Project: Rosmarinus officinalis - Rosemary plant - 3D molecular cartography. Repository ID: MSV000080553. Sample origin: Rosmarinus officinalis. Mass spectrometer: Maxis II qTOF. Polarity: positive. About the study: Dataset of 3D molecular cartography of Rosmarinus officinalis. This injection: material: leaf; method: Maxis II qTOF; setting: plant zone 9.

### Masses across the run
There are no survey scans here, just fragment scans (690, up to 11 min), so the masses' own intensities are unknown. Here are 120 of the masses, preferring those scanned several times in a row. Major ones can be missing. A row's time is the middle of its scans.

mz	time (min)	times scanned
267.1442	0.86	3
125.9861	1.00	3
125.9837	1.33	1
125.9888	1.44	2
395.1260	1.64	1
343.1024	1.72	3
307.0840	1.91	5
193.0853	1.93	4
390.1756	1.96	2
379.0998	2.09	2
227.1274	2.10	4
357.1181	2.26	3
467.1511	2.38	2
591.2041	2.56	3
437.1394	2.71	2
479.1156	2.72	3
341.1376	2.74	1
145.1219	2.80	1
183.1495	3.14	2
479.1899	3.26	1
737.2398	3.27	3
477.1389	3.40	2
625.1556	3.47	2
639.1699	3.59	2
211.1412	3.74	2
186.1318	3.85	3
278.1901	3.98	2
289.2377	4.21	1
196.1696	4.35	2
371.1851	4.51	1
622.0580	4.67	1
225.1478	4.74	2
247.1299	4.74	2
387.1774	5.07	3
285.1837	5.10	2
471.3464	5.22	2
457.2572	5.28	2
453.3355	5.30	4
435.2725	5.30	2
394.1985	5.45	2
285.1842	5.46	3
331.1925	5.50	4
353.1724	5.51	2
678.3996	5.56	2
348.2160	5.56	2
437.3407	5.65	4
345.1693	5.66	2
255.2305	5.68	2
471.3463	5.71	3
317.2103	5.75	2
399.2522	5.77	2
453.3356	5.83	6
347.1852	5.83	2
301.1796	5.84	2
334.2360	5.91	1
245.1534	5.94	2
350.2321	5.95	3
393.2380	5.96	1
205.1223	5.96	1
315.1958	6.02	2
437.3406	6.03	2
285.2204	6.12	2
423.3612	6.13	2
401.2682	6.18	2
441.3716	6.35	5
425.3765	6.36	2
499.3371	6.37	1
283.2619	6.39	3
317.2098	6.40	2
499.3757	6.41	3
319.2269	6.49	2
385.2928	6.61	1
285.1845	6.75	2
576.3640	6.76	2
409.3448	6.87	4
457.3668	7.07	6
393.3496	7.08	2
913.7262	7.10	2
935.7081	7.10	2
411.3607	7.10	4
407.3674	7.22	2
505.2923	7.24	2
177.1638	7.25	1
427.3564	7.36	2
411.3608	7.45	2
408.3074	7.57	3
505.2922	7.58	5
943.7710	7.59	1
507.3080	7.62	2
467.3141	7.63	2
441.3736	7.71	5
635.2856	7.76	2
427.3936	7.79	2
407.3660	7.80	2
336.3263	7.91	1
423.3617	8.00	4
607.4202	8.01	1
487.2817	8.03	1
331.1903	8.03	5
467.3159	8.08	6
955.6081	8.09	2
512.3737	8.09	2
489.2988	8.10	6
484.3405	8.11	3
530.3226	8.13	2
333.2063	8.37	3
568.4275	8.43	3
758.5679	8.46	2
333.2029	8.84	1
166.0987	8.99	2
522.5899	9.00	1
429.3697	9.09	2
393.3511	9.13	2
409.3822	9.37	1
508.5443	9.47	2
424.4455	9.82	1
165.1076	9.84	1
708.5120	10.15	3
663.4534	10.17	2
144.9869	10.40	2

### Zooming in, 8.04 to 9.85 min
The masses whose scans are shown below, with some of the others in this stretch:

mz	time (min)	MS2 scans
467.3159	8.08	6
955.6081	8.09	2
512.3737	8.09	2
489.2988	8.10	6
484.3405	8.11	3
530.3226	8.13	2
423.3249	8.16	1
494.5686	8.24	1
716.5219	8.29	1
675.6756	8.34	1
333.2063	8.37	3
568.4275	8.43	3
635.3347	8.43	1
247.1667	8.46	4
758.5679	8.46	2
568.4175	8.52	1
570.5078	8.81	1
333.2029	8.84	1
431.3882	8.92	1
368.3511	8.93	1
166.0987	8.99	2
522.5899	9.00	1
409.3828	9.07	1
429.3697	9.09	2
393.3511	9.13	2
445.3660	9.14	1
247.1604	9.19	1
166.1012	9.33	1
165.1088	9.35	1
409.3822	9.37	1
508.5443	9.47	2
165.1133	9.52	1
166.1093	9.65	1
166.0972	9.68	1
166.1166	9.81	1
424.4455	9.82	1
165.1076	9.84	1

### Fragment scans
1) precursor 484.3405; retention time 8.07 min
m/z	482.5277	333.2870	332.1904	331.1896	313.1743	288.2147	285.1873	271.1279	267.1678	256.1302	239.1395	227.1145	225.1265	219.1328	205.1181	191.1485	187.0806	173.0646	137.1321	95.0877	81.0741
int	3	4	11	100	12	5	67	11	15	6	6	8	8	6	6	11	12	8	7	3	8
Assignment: Tentative composition C30H46NO4+. Another ion of the same compound would help confirm this.

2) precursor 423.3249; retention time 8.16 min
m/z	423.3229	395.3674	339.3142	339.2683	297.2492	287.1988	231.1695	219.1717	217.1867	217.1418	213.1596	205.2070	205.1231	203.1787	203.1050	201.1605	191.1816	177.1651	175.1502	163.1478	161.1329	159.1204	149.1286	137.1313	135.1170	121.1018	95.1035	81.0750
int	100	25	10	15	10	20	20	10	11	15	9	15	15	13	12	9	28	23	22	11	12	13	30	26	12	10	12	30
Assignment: Tentative composition C29H43O2+.

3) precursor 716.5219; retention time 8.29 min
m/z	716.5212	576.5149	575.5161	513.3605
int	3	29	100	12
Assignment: Tentative composition C39H75NO8P+.
Assigned peaks: 575.5161 C34H72O4P+; 716.5212 C39H75NO8P+ precursor

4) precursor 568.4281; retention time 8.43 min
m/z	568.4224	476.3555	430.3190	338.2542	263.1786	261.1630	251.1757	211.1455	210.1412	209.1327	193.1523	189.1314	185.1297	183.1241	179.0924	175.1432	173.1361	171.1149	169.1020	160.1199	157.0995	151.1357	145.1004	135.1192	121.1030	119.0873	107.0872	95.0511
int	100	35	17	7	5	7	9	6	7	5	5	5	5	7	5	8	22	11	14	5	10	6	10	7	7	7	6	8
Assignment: Small ions: 145.1004 C11H13+.

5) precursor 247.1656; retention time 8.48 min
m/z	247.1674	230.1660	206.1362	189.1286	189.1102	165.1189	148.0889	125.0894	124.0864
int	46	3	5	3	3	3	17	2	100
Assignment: Tentative composition C12H19N6+. This scan alone may not settle the call.
Assigned peaks: 124.0864 C6H10N3+; 247.1674 C12H19N6+ precursor

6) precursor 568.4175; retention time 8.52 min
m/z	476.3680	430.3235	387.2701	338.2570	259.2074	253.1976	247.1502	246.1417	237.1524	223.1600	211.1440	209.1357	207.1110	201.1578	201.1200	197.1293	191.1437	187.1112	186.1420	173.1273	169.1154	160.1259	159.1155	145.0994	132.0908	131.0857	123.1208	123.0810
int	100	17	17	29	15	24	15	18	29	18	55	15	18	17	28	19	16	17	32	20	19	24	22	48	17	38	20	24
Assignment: Small ions: 131.0857 C10H11+, 123.0810 C8H11O+.

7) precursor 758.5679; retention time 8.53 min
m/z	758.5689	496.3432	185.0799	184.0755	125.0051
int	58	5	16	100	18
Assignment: Probably PC 34:2, C42H80NO8P, as [M+H]+.
Assigned peaks: 184.0755 C12H10NO+; 758.5689 C42H81NO8P+ precursor

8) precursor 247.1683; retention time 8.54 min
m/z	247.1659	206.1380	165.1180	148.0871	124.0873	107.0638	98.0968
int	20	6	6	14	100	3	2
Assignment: Tentative composition C16H23O2+.
Assigned peaks: 148.0871 C10H12O+•; 247.1659 C16H23O2+ precursor

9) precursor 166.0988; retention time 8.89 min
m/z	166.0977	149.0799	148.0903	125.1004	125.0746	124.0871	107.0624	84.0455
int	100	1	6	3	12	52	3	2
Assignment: C8H12N3O+; most likely C8H11N3O as [M+H]+. No structure assigned.
Structure candidates for C8H11N3O [M+H]+, most likely first: CC(=O)Nc1ccc(C)c(N)n1 (in silico) 0.05; CC(=O)Nc1nc(N)ccc1C (in silico) 0.05; other 0.90
Assigned peaks: 124.0871 C6H10N3+ (C2H2O lost); 166.0977 C8H12N3O+ precursor

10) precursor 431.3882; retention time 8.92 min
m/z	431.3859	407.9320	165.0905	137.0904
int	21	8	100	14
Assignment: The ion is C29H51O2+.
Assigned peaks: 165.0905 C10H13O2+; 431.3859 C29H51O2+ precursor

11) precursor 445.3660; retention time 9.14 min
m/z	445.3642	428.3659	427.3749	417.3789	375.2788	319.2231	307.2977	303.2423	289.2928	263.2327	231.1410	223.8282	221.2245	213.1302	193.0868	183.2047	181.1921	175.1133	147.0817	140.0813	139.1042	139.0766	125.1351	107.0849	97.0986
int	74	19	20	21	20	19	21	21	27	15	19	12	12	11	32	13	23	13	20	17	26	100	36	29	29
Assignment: Tentative composition C29H49O3+. This scan alone may not settle the call.

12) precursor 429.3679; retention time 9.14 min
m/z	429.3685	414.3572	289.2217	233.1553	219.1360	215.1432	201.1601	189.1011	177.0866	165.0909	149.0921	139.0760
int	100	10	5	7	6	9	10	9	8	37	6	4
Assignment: Ranked ion formulas (unconfirmed): C24H49N2O4+, score 0.89. The first would be C24H48N2O4 as [M+H]+. If C24H49N2O4+: fragments: 215.1432 C15H19O+, 201.1601 C10H21N2O2+, 177.0866 C6H13N2O4+, 165.0909 C10H13O2+, 149.0921 C5H13N2O3+, 139.0760 C8H11O2+.

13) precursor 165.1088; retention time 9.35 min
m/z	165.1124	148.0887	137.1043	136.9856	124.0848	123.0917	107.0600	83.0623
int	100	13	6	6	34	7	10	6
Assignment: Unassigned.

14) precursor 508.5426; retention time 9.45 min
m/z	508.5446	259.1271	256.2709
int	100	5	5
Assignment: Tentative composition C34H70NO+. This scan alone may not settle the call.

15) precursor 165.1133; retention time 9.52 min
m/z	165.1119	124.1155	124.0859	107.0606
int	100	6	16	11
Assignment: The ion is C8H13N4+.
Assigned peaks: 107.0606 C6H7N2+ (C2H6N2 lost); 124.0859 C6H10N3+ (C2H3N lost); 165.1119 C8H13N4+ precursor

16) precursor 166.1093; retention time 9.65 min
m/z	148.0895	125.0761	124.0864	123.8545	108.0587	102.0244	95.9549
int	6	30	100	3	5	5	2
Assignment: Ranked ion formulas (unconfirmed): C7H12N5+, score 0.10. Small ions: 124.0864 C6H10N3+.

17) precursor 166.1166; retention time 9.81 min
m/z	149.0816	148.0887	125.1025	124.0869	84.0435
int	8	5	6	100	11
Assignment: Tentative composition C8H13N4+. The selected precursor is its M+1 isotope peak.

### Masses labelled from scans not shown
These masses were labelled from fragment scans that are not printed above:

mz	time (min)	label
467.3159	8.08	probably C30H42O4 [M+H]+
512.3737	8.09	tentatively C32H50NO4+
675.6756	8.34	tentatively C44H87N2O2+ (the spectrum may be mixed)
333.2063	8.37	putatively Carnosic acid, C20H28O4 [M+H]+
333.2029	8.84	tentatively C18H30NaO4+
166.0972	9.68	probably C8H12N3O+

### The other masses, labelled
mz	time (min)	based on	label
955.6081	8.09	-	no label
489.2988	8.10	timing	probably [M+Na]+ of the molecule that gives 467.3159 (C30H42O4)
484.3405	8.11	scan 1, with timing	probably [M+NH4]+ of the molecule that gives 467.3159 (C30H42O4)
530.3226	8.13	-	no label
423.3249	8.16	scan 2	tentatively C29H43O2+
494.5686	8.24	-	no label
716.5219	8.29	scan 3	tentatively C39H75NO8P+
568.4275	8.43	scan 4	no label
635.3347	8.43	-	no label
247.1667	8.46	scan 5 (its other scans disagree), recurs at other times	tentatively C12H19N6+ (perhaps background, or a peak's tail)
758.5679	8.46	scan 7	likely PC 34:2, C42H80NO8P [M+H]+
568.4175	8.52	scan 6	no label
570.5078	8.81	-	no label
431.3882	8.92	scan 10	C29H51O2+
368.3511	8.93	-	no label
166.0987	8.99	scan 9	probably C8H11N3O [M+H]+
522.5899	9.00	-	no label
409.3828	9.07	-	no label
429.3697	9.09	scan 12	no label
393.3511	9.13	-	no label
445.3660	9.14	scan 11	tentatively C29H49O3+
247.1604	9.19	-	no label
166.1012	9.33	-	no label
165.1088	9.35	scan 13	no label
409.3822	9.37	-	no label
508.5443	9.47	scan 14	tentatively C34H70NO+
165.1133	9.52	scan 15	C8H13N4+
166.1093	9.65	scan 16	no label
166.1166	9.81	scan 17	perhaps an isotope peak of C8H13N4+
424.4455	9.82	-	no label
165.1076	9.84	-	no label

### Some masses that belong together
- At 8.08 min, 3 masses probably come from one molecule, C30H42O4: 467.3159 [M+H]+, 489.2988 [M+Na]+ and 484.3405 [M+NH4]+.